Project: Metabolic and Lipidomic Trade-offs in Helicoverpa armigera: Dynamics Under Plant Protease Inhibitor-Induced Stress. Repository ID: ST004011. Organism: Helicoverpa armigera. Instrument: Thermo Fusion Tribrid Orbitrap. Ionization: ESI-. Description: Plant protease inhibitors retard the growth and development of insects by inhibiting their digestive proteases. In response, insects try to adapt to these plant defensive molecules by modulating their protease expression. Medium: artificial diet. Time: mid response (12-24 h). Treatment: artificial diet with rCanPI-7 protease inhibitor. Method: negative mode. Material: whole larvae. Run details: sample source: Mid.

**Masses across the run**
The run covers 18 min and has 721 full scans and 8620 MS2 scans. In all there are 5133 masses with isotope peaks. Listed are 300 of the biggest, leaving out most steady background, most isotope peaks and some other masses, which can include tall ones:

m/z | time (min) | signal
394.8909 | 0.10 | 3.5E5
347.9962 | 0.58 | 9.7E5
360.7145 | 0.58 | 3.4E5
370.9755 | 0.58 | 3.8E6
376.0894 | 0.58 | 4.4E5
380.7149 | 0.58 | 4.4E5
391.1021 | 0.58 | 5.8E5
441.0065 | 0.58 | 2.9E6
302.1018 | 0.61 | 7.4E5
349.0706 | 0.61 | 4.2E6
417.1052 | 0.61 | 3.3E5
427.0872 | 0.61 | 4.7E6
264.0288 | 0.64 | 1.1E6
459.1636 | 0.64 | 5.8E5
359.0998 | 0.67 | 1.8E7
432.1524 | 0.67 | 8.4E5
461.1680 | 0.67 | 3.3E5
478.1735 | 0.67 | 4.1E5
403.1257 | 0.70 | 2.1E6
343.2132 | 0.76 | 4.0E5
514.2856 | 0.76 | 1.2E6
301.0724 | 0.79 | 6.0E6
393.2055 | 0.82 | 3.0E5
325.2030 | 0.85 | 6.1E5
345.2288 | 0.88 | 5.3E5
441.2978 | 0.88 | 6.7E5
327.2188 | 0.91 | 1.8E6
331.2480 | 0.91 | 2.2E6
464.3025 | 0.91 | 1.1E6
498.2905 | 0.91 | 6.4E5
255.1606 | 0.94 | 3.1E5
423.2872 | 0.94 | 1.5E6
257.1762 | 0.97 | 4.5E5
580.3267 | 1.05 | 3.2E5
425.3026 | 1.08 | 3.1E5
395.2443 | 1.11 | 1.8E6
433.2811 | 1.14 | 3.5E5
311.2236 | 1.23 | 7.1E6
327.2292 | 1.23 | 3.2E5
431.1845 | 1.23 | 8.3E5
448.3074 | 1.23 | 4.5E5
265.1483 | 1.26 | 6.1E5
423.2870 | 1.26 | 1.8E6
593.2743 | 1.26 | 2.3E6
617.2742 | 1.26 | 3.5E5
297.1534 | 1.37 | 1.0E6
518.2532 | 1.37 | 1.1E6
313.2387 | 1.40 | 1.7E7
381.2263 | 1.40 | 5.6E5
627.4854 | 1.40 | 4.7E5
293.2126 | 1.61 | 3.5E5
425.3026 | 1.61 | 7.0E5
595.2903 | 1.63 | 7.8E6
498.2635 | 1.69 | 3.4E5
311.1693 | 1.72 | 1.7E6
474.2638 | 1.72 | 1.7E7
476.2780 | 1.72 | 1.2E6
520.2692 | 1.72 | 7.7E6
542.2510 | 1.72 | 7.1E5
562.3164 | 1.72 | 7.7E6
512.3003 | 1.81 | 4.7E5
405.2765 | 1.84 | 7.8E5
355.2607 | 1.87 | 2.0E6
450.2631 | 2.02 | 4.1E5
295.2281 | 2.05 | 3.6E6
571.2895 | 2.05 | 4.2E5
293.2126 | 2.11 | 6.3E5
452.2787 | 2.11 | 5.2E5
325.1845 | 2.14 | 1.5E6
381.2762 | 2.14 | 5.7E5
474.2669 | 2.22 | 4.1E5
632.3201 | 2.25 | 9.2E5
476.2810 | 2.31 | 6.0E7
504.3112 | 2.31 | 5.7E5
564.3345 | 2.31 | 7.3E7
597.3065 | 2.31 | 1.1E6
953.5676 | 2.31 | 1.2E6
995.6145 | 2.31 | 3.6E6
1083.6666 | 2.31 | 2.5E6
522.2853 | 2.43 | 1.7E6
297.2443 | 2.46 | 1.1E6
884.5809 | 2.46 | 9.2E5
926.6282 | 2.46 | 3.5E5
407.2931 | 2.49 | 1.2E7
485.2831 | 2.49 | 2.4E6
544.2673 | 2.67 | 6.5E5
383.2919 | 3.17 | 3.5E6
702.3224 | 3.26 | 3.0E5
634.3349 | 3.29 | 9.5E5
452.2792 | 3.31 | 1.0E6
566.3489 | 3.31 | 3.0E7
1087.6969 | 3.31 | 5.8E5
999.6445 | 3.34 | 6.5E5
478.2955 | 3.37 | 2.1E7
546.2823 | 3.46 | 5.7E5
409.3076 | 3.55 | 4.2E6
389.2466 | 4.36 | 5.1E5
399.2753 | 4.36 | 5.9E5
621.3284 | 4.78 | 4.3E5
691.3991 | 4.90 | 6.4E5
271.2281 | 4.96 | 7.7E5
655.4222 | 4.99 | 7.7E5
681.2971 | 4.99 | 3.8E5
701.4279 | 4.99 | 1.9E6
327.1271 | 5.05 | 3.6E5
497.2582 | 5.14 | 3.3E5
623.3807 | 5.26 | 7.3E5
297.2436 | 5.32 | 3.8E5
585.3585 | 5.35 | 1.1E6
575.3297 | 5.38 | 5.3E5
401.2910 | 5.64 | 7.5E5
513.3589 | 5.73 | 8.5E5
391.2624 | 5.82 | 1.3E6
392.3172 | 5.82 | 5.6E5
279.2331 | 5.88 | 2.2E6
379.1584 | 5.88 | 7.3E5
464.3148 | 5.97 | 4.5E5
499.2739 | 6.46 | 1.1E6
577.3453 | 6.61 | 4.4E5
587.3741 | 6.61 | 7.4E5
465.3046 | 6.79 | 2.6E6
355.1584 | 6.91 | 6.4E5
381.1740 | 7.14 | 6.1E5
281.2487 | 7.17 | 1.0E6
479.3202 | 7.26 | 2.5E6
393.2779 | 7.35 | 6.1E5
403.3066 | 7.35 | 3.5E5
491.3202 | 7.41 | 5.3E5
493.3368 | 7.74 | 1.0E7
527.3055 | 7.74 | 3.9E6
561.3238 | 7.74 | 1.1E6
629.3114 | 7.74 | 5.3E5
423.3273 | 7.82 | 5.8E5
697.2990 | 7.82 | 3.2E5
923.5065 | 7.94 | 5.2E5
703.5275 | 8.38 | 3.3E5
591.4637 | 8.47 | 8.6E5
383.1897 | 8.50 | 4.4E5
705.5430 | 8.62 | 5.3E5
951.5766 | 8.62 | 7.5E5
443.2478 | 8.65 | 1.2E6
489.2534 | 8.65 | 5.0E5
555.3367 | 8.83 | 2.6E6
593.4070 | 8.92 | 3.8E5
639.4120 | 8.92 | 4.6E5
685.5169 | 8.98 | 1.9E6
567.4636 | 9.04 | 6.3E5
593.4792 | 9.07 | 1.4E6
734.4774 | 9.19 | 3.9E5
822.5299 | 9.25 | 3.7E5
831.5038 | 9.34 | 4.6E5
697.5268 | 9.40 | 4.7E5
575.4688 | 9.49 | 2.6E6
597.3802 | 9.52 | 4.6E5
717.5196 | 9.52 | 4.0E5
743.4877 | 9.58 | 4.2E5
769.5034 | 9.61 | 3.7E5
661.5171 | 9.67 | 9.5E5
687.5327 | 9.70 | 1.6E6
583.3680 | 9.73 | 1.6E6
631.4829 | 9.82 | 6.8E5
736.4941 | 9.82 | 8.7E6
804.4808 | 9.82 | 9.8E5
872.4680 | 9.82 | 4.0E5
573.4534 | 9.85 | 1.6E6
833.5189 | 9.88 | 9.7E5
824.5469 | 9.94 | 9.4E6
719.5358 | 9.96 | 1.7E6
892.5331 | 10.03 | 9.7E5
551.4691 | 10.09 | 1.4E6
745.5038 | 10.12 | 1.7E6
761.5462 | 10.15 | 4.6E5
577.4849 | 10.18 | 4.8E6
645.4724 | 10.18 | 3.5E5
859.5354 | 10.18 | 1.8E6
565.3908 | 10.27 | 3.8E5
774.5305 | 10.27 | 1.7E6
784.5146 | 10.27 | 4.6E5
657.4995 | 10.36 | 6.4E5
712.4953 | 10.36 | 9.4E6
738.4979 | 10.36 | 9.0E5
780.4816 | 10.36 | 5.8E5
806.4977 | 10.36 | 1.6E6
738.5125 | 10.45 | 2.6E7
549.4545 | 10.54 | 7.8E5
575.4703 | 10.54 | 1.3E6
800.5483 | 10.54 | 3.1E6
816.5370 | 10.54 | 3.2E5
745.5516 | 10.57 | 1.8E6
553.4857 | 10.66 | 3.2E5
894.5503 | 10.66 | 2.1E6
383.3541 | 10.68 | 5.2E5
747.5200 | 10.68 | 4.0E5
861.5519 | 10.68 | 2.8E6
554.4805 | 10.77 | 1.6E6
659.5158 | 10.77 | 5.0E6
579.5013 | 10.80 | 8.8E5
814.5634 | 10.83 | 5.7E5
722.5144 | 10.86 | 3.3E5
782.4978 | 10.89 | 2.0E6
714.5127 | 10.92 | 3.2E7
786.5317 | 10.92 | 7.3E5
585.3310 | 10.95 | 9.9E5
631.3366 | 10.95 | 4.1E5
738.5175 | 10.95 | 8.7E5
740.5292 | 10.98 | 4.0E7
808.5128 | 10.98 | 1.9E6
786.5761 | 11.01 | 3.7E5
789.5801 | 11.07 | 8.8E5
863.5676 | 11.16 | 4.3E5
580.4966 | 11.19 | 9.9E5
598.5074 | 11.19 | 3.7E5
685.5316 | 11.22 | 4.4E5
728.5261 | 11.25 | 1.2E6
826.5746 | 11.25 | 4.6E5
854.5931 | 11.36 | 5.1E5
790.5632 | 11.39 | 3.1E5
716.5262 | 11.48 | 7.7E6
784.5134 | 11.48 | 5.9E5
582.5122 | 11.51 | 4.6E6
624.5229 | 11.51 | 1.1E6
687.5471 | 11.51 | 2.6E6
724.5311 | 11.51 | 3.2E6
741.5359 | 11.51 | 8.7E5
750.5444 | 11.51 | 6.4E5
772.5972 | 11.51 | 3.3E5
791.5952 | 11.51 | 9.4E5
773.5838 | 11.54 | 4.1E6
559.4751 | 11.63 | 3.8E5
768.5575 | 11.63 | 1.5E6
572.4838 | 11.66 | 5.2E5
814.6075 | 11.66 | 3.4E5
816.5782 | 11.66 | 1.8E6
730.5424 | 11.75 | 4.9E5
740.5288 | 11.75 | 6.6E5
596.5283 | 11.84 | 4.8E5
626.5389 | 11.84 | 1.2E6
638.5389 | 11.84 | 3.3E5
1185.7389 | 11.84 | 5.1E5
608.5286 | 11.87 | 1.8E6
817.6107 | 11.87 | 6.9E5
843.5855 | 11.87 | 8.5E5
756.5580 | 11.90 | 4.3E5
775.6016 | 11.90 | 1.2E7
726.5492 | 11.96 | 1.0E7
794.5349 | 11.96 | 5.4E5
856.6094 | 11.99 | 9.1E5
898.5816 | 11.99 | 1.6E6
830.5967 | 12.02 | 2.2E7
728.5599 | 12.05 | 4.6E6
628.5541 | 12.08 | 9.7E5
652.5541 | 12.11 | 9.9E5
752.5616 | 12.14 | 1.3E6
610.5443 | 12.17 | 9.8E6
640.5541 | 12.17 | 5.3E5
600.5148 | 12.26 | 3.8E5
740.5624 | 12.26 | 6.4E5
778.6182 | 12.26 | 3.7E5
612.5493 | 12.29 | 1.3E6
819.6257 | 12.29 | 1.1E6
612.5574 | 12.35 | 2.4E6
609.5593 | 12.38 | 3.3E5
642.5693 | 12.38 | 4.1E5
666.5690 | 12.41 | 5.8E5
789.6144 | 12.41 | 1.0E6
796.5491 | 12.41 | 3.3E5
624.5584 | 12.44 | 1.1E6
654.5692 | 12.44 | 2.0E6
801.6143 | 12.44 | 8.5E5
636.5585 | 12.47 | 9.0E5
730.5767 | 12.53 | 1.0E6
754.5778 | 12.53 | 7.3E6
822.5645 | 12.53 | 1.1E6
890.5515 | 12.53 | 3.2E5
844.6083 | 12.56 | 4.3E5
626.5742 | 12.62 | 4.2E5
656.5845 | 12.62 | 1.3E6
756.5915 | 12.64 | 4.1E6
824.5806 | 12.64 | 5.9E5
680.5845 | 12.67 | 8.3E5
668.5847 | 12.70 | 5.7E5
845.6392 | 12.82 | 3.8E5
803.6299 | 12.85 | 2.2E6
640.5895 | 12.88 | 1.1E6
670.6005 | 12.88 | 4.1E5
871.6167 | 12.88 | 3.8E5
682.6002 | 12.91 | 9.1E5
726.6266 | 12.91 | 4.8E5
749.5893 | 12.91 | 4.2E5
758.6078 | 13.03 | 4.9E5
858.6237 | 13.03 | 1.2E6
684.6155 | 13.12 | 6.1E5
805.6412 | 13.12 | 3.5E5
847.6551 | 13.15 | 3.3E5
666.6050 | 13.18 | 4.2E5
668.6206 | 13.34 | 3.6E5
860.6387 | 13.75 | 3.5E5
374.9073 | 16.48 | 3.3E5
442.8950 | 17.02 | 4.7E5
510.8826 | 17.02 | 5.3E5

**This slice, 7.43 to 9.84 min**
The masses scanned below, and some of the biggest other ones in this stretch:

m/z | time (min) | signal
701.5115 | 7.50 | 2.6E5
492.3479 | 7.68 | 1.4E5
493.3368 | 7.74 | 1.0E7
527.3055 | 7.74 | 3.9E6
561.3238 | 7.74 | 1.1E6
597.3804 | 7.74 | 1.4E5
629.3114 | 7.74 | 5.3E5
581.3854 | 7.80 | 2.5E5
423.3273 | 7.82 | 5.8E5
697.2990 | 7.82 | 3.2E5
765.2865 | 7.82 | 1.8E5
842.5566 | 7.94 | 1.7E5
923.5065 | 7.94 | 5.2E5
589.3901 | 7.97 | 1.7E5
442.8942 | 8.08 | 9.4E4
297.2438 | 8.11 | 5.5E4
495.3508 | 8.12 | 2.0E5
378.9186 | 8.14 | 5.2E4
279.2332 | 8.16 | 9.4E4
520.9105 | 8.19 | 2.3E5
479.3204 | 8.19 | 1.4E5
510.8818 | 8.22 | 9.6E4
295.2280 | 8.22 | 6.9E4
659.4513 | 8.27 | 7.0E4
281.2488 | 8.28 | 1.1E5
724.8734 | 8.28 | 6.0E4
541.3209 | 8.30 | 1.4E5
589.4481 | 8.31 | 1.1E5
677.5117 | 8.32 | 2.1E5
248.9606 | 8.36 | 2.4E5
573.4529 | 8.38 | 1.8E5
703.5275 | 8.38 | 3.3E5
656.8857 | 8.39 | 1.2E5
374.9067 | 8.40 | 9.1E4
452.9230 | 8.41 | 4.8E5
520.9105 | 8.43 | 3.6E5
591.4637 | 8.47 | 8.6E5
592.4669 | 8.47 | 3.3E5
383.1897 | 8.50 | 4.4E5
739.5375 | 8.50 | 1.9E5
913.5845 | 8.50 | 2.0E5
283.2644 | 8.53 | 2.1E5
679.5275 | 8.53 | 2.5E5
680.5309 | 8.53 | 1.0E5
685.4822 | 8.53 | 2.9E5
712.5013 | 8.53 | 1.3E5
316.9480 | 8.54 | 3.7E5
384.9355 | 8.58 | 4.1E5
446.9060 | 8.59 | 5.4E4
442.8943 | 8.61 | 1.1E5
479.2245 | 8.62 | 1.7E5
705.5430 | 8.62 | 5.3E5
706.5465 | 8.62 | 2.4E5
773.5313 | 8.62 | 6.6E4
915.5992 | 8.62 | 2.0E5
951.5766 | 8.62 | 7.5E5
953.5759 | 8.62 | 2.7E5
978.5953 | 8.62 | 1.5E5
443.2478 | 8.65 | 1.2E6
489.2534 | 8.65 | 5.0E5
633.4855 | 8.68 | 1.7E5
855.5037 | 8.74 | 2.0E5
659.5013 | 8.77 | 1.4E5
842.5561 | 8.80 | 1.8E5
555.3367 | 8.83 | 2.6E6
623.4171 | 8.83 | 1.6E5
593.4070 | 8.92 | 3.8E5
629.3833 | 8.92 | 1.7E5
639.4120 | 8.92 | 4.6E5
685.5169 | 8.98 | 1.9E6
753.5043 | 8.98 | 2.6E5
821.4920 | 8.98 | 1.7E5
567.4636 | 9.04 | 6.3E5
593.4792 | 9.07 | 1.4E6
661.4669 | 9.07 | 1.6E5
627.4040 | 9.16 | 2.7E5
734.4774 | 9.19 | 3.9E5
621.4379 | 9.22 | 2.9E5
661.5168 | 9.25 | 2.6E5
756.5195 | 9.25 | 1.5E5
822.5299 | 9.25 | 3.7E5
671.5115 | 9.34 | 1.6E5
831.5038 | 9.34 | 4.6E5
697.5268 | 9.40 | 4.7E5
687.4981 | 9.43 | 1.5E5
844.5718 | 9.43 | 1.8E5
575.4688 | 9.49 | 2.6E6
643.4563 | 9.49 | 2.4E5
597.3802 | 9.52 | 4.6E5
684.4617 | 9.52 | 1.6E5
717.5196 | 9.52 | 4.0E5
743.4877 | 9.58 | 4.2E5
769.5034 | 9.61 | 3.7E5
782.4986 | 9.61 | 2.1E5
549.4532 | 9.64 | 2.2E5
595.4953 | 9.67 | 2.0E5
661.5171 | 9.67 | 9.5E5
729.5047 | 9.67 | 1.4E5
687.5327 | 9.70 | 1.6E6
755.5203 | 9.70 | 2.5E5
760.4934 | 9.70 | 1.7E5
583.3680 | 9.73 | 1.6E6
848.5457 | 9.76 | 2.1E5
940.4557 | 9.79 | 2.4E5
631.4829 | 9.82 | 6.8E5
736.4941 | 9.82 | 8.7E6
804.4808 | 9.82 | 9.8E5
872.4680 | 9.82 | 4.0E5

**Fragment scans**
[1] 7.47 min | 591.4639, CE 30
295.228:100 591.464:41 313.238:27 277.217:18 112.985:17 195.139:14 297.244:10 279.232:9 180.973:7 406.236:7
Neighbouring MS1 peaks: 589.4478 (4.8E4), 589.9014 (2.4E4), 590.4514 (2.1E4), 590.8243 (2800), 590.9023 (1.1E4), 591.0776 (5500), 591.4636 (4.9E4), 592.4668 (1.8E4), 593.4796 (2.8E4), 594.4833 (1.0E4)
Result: The ion is C36H63O6-.
Peak formulas, by exact mass: m/z 195.139 C12H19O2- | m/z 277.217 C18H29O2- | m/z 279.232 C18H31O2- | m/z 295.228 C18H31O3- | m/z 297.244 C18H33O3- | m/z 313.238 C18H33O4- | m/z 591.464 precursor

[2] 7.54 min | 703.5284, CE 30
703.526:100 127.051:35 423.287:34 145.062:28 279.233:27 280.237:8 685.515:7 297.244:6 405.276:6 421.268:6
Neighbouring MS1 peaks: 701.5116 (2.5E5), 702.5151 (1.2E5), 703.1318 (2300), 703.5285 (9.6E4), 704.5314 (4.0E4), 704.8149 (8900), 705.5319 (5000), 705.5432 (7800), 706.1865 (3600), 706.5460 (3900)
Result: Best ion formula, uncertain: C41H71N2O7-. Likely class: Carboxylic acids and derivatives.
Peak formulas, by exact mass: m/z 127.051 C5H7N2O2- | m/z 145.062 C5H9N2O3- | m/z 279.233 C18H31O2- | m/z 297.244 C18H33O3- | m/z 405.276 C23H37N2O4- | m/z 423.287 C23H39N2O5- | m/z 685.515 C41H69N2O6- (loss of H2O) | m/z 703.526 precursor

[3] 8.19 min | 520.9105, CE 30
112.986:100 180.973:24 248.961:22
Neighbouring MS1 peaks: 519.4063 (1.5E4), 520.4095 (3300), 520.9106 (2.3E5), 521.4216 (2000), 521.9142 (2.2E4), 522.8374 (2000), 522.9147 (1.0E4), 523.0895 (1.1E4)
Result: Likely inorganic or metal-containing ion.

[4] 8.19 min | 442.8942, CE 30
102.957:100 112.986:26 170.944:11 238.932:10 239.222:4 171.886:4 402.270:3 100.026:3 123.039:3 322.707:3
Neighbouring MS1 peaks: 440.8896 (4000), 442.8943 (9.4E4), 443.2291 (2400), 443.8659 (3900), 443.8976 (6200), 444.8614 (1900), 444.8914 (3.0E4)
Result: Likely inorganic or metal-containing ion.

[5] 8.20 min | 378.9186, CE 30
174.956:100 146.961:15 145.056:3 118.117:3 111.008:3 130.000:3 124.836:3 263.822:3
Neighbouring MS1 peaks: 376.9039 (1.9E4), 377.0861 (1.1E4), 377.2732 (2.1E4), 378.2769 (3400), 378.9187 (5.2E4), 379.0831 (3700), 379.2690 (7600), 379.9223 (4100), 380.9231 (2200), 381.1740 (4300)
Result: Likely inorganic or metal-containing ion.

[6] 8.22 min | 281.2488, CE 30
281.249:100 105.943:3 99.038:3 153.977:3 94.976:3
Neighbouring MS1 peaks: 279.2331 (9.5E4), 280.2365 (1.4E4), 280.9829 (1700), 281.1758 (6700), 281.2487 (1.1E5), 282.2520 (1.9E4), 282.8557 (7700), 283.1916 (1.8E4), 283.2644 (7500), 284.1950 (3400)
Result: The ion is C18H33O2-. Possibly formed in the source.

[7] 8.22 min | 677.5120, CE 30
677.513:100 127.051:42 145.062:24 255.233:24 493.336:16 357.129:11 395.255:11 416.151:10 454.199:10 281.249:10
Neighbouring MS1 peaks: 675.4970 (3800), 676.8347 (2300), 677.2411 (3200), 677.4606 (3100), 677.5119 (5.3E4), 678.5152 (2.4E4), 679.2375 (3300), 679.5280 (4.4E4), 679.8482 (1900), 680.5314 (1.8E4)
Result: C39H69N2O7-; most likely C39H70N2O7 as [M-H]-. No structure assigned. Likely class: Carboxylic acids and derivatives. This scan alone may not settle the call.
Peak formulas, by exact mass: m/z 127.051 C5H7N2O2- | m/z 145.062 C5H9N2O3- | m/z 255.233 C16H31O2- | m/z 281.249 C18H33O2- | m/z 395.255 C21H35N2O5- | m/z 677.513 precursor

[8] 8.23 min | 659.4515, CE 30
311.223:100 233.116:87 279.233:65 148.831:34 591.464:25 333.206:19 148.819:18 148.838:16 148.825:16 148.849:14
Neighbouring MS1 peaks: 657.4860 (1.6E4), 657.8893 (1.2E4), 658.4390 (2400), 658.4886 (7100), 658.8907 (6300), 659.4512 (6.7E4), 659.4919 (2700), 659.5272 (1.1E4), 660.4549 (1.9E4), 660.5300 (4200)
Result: Best ion formula, uncertain: C37H64NaO8-. Another ion of the same compound would help confirm this.
Peak formulas, by exact mass: m/z 233.116 C12H18NaO3- | m/z 279.233 C18H31O2- | m/z 311.223 C18H31O4-

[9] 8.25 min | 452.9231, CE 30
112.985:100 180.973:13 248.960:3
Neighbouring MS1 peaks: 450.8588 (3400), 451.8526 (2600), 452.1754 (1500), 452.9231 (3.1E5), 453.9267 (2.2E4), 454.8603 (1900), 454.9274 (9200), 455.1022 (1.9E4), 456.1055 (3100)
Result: Reads as salt cluster ion (C7H7O14Na6-).

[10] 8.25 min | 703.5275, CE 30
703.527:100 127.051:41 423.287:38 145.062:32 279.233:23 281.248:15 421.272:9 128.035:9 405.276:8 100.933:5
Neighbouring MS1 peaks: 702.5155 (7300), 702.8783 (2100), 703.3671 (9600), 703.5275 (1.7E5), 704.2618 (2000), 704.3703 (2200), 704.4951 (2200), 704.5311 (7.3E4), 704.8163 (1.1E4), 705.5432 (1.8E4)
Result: Best ion formula, uncertain: C41H71N2O7-.
Peak formulas, by exact mass: m/z 127.051 C5H7N2O2- | m/z 128.035 C5H6NO3- | m/z 145.062 C5H9N2O3- | m/z 279.233 C18H31O2- | m/z 281.248 C18H33O2- | m/z 405.276 C23H37N2O4- | m/z 421.272 C23H37N2O5- | m/z 423.287 C23H39N2O5- | m/z 703.527 precursor

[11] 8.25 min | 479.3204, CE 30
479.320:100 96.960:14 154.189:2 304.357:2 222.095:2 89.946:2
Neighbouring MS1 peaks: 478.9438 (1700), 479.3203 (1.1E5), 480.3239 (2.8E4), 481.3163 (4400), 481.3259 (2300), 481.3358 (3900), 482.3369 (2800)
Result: [M-H]- of C28H48O4S; probably CC(C)C(C)CCC(C)C1CCC2C3CC=C4CC(OS(=O)(=O)O)CCC4(C)C3CCC12C or a near isomer. Likely class: Steroids and steroid derivatives.
Peak formulas, by exact mass: m/z 96.960 HO4S- | m/z 479.320 precursor
Chance of each structure for C28H48O4S [M-H]-: CC(C)C(C)CCC(C)C1CCC2C3CC=C4CC(OS(=O)(=O)O)CCC4(C)C3CCC12C (0.28) | CC1CCC2(C)C(=CCC3C2CCC2(C)C(C(C)CCC(OS(=O)(=O)O)C(C)C)CCC32)C1 (0.05) | CC(C)CCCC(C)C1CCC2C1(C)CCC1C3(C)CCC(OS(=O)(=O)O)CC3=CCC12C (0.05) | something else (0.62)

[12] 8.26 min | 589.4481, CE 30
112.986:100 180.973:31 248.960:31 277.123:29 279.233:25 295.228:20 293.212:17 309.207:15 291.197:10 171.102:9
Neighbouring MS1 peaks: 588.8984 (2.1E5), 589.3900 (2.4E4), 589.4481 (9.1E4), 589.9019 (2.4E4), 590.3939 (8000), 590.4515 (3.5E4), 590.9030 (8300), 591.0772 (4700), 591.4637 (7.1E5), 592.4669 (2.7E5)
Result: Best ion formula, uncertain: C36H61O6-. Some main peaks are unassigned, so the spectrum may be mixed. The spectrum may be mixed.

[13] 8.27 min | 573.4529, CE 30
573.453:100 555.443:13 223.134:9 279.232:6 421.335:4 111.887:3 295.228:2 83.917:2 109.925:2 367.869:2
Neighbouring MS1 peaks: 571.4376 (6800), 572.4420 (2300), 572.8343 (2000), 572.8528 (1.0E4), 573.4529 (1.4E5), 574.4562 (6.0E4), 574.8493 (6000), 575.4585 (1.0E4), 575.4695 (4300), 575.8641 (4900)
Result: Best ion formula, uncertain: C36H61O5-.
Peak formulas, by exact mass: m/z 223.134 C13H19O3- | m/z 279.232 C18H31O2- | m/z 295.228 C18H31O3- | m/z 555.443 C36H59O4- (loss of H2O) | m/z 573.453 precursor

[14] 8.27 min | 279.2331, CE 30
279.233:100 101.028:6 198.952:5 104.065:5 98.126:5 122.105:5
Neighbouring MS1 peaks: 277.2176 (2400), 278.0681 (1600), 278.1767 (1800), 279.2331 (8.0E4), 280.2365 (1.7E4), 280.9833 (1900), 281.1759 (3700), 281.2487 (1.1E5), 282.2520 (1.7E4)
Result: Best ion formula, uncertain: C18H31O2-.

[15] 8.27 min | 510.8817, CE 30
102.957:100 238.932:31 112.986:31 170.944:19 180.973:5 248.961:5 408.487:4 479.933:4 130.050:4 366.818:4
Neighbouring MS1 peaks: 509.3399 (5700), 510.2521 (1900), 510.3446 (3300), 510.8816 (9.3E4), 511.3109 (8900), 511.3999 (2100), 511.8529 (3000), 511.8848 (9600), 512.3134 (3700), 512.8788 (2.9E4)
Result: Likely inorganic or metal-containing ion.

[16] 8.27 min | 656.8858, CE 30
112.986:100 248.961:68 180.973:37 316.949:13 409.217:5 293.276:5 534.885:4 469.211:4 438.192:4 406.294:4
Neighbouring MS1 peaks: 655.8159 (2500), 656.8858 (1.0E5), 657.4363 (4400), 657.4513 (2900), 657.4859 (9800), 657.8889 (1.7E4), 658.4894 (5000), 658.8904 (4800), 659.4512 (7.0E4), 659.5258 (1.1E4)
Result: Likely inorganic or metal-containing ion.

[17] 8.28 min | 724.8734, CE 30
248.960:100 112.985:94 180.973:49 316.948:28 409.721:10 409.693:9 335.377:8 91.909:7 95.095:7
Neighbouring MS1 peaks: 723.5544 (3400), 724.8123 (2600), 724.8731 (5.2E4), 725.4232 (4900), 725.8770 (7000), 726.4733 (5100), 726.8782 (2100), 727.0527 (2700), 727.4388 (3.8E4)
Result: Reads as salt cluster ion (C11H7O18F6Na8-).

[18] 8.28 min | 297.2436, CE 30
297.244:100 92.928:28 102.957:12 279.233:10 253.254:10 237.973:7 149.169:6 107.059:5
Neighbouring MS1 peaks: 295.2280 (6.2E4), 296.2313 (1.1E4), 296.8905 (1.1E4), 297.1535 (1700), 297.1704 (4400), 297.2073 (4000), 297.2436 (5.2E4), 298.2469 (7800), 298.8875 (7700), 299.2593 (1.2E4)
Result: Best ion formula, uncertain: C18H33O3-.

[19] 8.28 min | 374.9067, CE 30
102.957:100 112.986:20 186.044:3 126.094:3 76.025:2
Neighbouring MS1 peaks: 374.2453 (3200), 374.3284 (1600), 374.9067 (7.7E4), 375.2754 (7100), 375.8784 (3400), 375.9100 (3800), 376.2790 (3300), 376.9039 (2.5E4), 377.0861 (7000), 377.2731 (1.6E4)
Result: Likely inorganic or metal-containing ion.

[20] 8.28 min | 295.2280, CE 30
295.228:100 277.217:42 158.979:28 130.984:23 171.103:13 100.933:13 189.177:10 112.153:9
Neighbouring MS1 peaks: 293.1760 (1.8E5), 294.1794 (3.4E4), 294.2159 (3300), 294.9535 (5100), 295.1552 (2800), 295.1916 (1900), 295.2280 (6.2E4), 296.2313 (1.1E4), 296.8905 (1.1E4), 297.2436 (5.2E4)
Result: The ion is C18H31O3-.

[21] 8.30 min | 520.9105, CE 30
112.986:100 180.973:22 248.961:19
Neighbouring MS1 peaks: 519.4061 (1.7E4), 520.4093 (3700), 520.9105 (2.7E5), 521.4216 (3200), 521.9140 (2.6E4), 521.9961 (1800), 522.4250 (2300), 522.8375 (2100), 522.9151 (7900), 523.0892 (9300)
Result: Likely inorganic or metal-containing ion.

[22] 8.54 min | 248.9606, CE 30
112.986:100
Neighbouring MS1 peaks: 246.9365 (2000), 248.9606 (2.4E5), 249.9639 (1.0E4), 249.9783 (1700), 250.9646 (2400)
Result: Likely inorganic or metal-containing ion.

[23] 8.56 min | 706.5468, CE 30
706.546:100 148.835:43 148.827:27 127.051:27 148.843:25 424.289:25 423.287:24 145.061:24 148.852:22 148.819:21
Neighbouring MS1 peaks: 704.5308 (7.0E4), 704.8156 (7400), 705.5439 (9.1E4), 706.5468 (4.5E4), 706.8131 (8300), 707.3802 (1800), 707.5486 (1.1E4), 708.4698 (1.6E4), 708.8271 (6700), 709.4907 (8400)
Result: Best ion formula, uncertain: C41H73N2O7-. What was isolated is the M+1 isotope of that ion.

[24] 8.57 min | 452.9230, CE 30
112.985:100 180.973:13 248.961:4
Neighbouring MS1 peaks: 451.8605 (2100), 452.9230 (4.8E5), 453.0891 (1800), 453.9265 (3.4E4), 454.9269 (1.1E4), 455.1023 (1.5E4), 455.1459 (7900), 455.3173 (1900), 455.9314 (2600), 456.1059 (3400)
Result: Reads as salt cluster ion (C7H7O14Na6-).

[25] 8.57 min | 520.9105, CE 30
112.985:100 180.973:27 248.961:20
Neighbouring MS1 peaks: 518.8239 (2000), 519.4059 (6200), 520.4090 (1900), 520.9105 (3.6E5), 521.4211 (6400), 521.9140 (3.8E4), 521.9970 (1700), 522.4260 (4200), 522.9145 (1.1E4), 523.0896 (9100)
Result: Likely inorganic or metal-containing ion.

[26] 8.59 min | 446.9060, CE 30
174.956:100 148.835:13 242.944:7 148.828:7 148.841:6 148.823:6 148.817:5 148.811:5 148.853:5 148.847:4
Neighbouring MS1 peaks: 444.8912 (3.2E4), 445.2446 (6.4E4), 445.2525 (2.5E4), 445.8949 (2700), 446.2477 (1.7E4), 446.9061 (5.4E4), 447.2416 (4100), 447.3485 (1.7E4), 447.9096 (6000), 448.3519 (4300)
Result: Likely inorganic or metal-containing ion.

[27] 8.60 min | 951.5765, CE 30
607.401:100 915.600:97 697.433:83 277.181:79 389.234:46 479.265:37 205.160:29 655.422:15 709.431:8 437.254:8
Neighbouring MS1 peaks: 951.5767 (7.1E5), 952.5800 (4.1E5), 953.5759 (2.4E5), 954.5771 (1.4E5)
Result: C56H84ClO10-; most likely C56H84O10 as [M+Cl]-. No structure assigned.
Peak formulas, by exact mass: m/z 205.160 C14H21O- | m/z 277.181 C17H25O3- | m/z 389.234 C23H33O5- | m/z 437.254 C24H37O7- | m/z 479.265 C26H39O8- | m/z 697.433 C41H61O9- | m/z 709.431 C42H61O9- | m/z 915.600 C56H83O10- (loss of HCl)
Chance of each structure for C56H84O10 [M+Cl]-: CC(C)(C)c1cc(CCC(=O)OCC(CO)(COC(=O)CCc2cc(C(C)(C)C)c(O)c(C(C)(C)C)c2)COC(=O)CCc2cc(C(C)(C)C)c(O)c(C(C)(C)C)c2)cc(C(C)(C)C)c1O (0.50) | something else (0.50)

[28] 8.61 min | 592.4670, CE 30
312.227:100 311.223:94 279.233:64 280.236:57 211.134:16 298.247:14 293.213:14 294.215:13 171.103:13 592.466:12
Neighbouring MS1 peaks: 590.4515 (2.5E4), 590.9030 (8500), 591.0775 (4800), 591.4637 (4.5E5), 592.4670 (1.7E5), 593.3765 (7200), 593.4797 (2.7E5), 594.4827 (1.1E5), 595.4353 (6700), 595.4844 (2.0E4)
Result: The ion is C36H63O6-. What was isolated is the M+1 isotope of that ion.

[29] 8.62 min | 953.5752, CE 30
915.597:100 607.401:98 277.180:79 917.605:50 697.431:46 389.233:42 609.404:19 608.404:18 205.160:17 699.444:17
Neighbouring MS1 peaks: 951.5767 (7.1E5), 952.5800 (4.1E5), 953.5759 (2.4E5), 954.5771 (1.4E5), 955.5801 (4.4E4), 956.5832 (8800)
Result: Best ion formula, uncertain: C56H84ClO10-. What was isolated is the M+2 isotope of that ion.

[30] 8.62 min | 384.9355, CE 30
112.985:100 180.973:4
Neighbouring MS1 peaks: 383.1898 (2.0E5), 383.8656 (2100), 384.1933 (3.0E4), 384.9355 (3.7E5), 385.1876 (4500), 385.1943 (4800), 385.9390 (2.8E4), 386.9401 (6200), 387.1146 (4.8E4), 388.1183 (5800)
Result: Reads as salt cluster ion (C6O6F9Na2-).

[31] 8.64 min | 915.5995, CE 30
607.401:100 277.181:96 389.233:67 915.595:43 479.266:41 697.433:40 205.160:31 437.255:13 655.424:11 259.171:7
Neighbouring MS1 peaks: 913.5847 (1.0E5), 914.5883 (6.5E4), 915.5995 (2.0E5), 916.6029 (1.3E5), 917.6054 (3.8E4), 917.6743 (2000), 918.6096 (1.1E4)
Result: Appears at about the same time as scan 27, and together they fit one molecule, C56H84O10, as [M+Cl]- there and [M-H]- here. Tentatively CC(C)(C)c1cc(CCC(=O)OCC(CO)(COC(=O)CCc2cc(C(C)(C)C)c(O)c(C(C)(C)C)c2)COC(=O)CCc2cc(C(C)(C)C)c(O)c(C(C)(C)C)c2)cc(C(C)(C)C)c1O (C56H84O10, [M-H]-). Likely class: Benzene and substituted derivatives.
Peak formulas, by exact mass: m/z 205.160 C14H21O- | m/z 259.171 C17H23O2- | m/z 277.181 C17H25O3- | m/z 389.233 C23H33O5- | m/z 437.255 C24H37O7- | m/z 479.266 C26H39O8- | m/z 607.401 C38H55O6- | m/z 655.424 C39H59O8- | m/z 697.433 C41H61O9- | m/z 915.595 precursor
Chance of each structure for C56H84O10 [M-H]-: CC(C)(C)c1cc(CCC(=O)OCC(CO)(COC(=O)CCc2cc(C(C)(C)C)c(O)c(C(C)(C)C)c2)COC(=O)CCc2cc(C(C)(C)C)c(O)c(C(C)(C)C)c2)cc(C(C)(C)C)c1O (0.62) | something else (0.38)

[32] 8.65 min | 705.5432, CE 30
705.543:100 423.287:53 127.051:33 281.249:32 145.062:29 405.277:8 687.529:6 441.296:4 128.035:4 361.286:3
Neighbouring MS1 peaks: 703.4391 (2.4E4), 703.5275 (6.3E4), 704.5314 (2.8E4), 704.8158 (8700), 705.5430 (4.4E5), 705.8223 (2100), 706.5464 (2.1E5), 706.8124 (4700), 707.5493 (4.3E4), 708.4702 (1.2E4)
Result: Best ion formula, uncertain: C41H73N2O7-. Likely class: Carboxylic acids and derivatives.
Peak formulas, by exact mass: m/z 127.051 C5H7N2O2- | m/z 128.035 C5H6NO3- | m/z 145.062 C5H9N2O3- | m/z 281.249 C18H33O2- | m/z 361.286 C22H37N2O2- | m/z 405.277 C23H37N2O4- | m/z 423.287 C23H39N2O5- | m/z 441.296 C23H41N2O6- | m/z 705.543 precursor

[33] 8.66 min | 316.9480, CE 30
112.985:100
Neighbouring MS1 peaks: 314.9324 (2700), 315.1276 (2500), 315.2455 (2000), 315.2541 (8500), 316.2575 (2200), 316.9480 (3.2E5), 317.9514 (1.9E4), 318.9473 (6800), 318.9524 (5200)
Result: Reads as salt cluster ion (C5HO6F6Na2-). This scan alone may not settle the call.

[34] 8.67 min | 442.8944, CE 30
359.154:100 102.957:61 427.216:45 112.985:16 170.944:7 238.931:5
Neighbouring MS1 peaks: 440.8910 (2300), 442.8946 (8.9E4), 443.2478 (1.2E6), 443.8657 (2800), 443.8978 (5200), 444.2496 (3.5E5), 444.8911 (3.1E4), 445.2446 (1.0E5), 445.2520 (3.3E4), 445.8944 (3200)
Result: Likely inorganic or metal-containing ion. The spectrum may be mixed.

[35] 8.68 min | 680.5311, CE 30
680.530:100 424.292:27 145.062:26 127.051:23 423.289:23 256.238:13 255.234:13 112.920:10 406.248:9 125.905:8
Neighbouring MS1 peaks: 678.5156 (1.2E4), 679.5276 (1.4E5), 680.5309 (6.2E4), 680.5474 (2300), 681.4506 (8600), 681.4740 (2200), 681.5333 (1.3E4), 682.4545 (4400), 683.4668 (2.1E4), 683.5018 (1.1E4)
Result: The ion is C39H71N2O7-. Likely class: Carboxylic acids and derivatives. What was isolated is the M+1 isotope of that ion.

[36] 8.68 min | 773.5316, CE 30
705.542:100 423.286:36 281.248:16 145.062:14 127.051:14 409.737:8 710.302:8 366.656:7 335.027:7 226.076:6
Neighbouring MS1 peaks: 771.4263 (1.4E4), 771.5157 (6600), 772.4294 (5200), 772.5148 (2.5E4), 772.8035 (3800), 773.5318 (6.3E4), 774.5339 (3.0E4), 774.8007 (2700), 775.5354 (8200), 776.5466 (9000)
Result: Best ion formula, uncertain: C42H74N2NaO9-. Another ion of the same compound would help confirm this.
Peak formulas, by exact mass: m/z 127.051 C5H7N2O2- | m/z 145.062 C5H9N2O3- | m/z 281.248 C18H33O2-

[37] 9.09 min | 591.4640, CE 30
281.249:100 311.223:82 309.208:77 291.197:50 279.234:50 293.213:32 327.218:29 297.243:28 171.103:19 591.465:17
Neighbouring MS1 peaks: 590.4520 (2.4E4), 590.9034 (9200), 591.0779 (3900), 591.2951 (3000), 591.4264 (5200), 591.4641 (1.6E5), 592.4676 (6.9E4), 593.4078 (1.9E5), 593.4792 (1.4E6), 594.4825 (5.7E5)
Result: C36H63O6-; most likely C36H64O6 as [M-H]-. No structure assigned. Likely class: Fatty Acyls.
Peak formulas, by exact mass: m/z 171.103 C9H15O3- | m/z 279.234 C18H31O2- | m/z 281.249 C18H33O2- | m/z 291.197 C18H27O3- | m/z 293.213 C18H29O3- | m/z 297.243 C18H33O3- | m/z 309.208 C18H29O4- | m/z 311.223 C18H31O4- | m/z 327.218 C18H31O5- | m/z 591.465 precursor
Chance of each structure for C36H64O6 [M-H]-: CCCCCCCCC=CCCCCCCC(OC(=O)CCCCCCCC=CCCCCCCCC(=O)O)C(=O)O (0.11) | 12-(12-hydroxy-2-oxooctadec-9-enoyl)oxyoctadec-9-enoic acid, CCCCCCC(O)CC=CCCCCCCC(=O)C(=O)OC(CC=CCCCCCCCC(=O)O)CCCCCC (0.09) | CCCCCC=CCC=CCCCCCCCC(=O)OC(C=CC(CCCCCCCC(=O)O)OO)CCCCCC (in silico) (0.03) | something else (0.77)

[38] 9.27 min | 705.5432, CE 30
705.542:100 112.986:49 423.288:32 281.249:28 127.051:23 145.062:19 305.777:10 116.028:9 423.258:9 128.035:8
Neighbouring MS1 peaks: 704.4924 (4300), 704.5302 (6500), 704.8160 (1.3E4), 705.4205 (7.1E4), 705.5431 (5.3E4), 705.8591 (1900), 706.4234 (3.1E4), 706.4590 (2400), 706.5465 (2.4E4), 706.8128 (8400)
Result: Best ion formula, uncertain: C41H73N2O7-. The spectrum may be mixed.
Peak formulas, by exact mass: m/z 127.051 C5H7N2O2- | m/z 128.035 C5H6NO3- | m/z 145.062 C5H9N2O3- | m/z 281.249 C18H33O2- | m/z 423.288 C23H39N2O5- | m/z 705.542 precursor

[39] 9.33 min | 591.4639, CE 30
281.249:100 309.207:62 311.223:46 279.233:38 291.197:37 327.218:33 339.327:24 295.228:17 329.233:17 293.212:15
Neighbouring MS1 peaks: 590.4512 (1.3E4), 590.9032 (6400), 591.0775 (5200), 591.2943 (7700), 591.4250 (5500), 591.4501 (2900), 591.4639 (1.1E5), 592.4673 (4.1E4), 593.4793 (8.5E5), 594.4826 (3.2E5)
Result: Tentatively CCCCCCCCC=CCCCCCCC(OC(=O)CCCCCCCC=CCCCCCCCC(=O)O)C(=O)O or a related isomer (C36H64O6, [M-H]-). Likely class: Fatty Acyls.
Peak formulas, by exact mass: m/z 279.233 C18H31O2- | m/z 281.249 C18H33O2- | m/z 291.197 C18H27O3- | m/z 293.212 C18H29O3- | m/z 295.228 C18H31O3- | m/z 309.207 C18H29O4- | m/z 311.223 C18H31O4- | m/z 327.218 C18H31O5- | m/z 329.233 C18H33O5- | m/z 339.327 C22H43O2-

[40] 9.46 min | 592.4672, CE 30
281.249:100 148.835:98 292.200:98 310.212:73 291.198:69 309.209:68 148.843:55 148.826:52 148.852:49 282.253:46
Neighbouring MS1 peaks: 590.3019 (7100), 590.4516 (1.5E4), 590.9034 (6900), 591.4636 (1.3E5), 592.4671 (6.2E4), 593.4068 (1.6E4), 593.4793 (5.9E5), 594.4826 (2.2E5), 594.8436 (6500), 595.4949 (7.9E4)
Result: The ion is C36H63O6-. What was isolated is the M+1 isotope of that ion.

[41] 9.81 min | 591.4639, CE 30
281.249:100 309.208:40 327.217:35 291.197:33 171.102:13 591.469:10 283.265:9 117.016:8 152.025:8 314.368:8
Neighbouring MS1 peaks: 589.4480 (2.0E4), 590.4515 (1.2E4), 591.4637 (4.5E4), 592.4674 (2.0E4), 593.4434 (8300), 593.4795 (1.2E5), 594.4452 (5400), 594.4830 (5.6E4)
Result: The ion is C36H63O6-. Likely class: Fatty Acyls.
Peak formulas, by exact mass: m/z 171.102 C9H15O3- | m/z 281.249 C18H33O2- | m/z 283.265 C18H35O2- | m/z 291.197 C18H27O3- | m/z 309.208 C18H29O4- | m/z 327.217 C18H31O5- | m/z 591.469 precursor

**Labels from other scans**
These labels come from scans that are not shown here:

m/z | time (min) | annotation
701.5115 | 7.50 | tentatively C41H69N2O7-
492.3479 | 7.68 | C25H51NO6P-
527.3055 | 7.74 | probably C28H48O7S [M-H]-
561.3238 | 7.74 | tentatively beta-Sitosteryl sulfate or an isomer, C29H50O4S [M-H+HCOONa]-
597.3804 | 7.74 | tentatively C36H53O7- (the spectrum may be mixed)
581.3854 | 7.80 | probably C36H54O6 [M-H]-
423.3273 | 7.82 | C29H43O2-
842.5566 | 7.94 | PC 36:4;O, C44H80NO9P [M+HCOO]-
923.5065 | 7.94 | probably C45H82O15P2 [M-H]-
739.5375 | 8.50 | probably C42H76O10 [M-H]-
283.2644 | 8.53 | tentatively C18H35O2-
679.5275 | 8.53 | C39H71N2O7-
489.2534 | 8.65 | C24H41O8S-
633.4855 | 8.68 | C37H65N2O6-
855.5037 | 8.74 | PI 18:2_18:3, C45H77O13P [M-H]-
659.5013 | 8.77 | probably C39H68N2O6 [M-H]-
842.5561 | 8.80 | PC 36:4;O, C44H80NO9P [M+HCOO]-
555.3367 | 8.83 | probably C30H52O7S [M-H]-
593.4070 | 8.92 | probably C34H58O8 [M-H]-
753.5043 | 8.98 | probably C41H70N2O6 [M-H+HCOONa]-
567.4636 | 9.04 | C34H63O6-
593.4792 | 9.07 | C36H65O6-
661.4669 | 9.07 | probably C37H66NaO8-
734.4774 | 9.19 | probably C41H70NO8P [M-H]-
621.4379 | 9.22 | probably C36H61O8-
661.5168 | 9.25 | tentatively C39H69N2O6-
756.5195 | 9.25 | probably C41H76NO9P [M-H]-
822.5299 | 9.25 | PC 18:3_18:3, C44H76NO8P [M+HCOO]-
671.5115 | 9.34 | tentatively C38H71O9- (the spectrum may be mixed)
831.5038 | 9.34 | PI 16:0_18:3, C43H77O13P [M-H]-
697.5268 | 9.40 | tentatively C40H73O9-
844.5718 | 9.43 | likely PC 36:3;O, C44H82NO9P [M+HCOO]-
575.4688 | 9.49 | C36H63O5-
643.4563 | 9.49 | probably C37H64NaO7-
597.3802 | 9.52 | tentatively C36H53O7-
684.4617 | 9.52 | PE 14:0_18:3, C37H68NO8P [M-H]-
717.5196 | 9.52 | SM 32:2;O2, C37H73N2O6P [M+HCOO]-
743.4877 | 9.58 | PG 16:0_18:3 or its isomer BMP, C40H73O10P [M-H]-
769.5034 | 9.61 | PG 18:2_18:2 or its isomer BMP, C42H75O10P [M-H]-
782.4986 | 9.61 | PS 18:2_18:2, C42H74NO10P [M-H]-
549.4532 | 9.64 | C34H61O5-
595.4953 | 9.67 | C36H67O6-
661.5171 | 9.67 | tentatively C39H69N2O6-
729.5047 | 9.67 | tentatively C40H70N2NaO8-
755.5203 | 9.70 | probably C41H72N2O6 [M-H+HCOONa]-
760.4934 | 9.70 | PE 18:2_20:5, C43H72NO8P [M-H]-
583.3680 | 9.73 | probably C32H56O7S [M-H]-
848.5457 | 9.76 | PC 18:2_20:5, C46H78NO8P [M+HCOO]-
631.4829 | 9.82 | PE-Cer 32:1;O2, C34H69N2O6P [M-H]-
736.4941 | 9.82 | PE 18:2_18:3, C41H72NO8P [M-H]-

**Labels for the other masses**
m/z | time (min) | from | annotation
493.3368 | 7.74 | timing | probably [M-H]- of the molecule that gives 561.3238 (tentatively beta-Sitosteryl sulfate or an isomer)
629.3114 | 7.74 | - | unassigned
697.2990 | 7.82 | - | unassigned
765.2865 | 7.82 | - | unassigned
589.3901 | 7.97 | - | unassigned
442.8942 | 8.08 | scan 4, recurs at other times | probably an inorganic or metal-containing ion (perhaps background, or a peak's tail)
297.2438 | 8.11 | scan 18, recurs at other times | tentatively C18H33O3- (perhaps background, or a peak's tail)
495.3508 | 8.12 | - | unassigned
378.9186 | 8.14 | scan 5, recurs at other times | probably an inorganic or metal-containing ion (perhaps background, or a peak's tail)
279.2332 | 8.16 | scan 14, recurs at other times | tentatively C18H31O2- (perhaps background, or a peak's tail)
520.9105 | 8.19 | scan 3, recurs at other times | probably an inorganic or metal-containing ion (perhaps background, or a peak's tail)
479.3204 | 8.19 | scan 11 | likely CC(C)C(C)CCC(C)C1CCC2C3CC=C4CC(OS(=O)(=O)O)CCC4(C)C3CCC12C or an isomer, C28H48O4S [M-H]-
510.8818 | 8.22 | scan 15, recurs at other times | probably an inorganic or metal-containing ion (perhaps background, or a peak's tail)
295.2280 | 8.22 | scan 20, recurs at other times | probably C18H31O3- (perhaps background, or a peak's tail)
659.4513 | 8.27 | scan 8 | tentatively C37H64NaO8-
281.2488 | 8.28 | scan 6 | probably C18H33O2-
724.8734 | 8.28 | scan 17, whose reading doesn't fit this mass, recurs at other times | unassigned (perhaps background, or a peak's tail)
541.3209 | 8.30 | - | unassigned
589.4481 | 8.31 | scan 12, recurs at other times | tentatively C36H61O6- (the spectrum may be mixed) (perhaps background, or a peak's tail)
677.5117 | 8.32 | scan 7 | probably C39H70N2O7 [M-H]-
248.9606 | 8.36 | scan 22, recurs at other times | probably an inorganic or metal-containing ion (perhaps background, or a peak's tail)
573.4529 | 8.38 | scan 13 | tentatively C36H61O5-
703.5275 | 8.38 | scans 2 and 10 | tentatively C41H71N2O7-
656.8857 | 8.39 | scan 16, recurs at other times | probably an inorganic or metal-containing ion (perhaps background, or a peak's tail)
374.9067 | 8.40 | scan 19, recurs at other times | probably an inorganic or metal-containing ion (perhaps background, or a peak's tail)
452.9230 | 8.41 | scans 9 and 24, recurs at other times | probably a salt cluster ion (perhaps background, or a peak's tail)
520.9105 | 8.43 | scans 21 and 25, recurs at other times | probably an inorganic or metal-containing ion (perhaps background, or a peak's tail)
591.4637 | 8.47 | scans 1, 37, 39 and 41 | tentatively CCCCCCCCC=CCCCCCCC(OC(=O)CCCCCCCC=CCCCCCCCC(=O)O)C(=O)O or an isomer, C36H64O6 [M-H]-
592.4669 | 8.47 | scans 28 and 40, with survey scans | probably an isotope peak of 591.4637
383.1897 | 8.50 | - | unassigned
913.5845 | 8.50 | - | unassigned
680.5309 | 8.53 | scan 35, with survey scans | probably an isotope peak of 679.5275
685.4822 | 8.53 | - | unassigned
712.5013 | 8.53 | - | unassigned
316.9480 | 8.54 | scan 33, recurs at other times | probably a salt cluster ion (perhaps background, or a peak's tail)
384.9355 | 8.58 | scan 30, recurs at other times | probably a salt cluster ion (perhaps background, or a peak's tail)
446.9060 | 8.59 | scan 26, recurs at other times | probably an inorganic or metal-containing ion (perhaps background, or a peak's tail)
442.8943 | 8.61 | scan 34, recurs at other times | probably an inorganic or metal-containing ion (perhaps background, or a peak's tail)
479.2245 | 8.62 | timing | probably [M+Cl]- of the molecule that gives 489.2534 (C23H40O6S)
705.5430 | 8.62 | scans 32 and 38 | tentatively C41H73N2O7-
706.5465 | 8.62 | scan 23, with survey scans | probably an isotope peak of 705.5430
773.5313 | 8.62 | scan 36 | tentatively C42H74N2NaO9-
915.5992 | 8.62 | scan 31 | tentatively CC(C)(C)c1cc(CCC(=O)OCC(CO)(COC(=O)CCc2cc(C(C)(C)C)c(O)c(C(C)(C)C)c2)COC(=O)CCc2cc(C(C)(C)C)c(O)c(C(C)(C)C)c2)cc(C(C)(C)C)c1O, C56H84O10 [M-H]-, usually a lab contaminant
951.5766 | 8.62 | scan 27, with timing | probably [M+Cl]- of the molecule that gives 915.5992 (C56H84O10), usually a lab contaminant
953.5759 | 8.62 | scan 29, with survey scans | probably an isotope peak of 951.5766
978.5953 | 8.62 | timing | probably [M+NO3]- of the molecule that gives 915.5992 (C56H84O10), usually a lab contaminant
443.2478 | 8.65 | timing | probably [M-H]- of the molecule that gives 489.2534 (C23H40O6S)
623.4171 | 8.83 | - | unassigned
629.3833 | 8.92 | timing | probably [M+Cl]- of the molecule that gives 593.4070 (C34H58O8)
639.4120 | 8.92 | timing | probably [M+HCOO]- of the molecule that gives 593.4070 (C34H58O8)
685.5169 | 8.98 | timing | probably [M-H]- of the molecule that gives 753.5043 (C41H70N2O6)
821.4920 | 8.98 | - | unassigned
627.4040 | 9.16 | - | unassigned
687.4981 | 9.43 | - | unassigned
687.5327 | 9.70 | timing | probably [M-H]- of the molecule that gives 755.5203 (C41H72N2O6)
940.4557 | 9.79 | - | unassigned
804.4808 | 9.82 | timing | probably [M-H+HCOONa]- of the molecule that gives 736.4941 (PE 18:2_18:3)
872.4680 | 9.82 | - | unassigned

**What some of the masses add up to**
- At 7.74 min, 2 masses probably come from one molecule, tentatively beta-Sitosteryl sulfate or an isomer (C29H50O4S): 561.3238 [M-H+HCOONa]- and 493.3368 [M-H]-.
- At 8.62 min, 3 masses probably come from one molecule, tentatively CC(C)(C)c1cc(CCC(=O)OCC(CO)(COC(=O)CCc2cc(C(C)(C)C)c(O)c(C(C)(C)C)c2)COC(=O)CCc2cc(C(C)(C)C)c(O)c(C(C)(C)C)c2)cc(C(C)(C)C)c1O (C56H84O10), usually a lab contaminant: 915.5992 [M-H]-, 951.5766 [M+Cl]- and 978.5953 [M+NO3]-.
- At 8.65 min, 3 masses probably come from one molecule, C23H40O6S: 489.2534 [M+HCOO]-, 443.2478 [M-H]- and 479.2245 [M+Cl]-.
- At 8.92 min, 3 masses probably come from one molecule, C34H58O8: 593.4070 [M-H]-, 639.4120 [M+HCOO]- and 629.3833 [M+Cl]-.
- At 8.98 min, 2 masses probably come from one molecule, C41H70N2O6: 753.5043 [M-H+HCOONa]- and 685.5169 [M-H]-.
- At 9.70 min, 2 masses probably come from one molecule, C41H72N2O6: 755.5203 [M-H+HCOONa]- and 687.5327 [M-H]-.
- At 9.82 min, 2 masses probably come from one molecule, PE 18:2_18:3 (C41H72NO8P): 736.4941 [M-H]- and 804.4808 [M-H+HCOONa]-.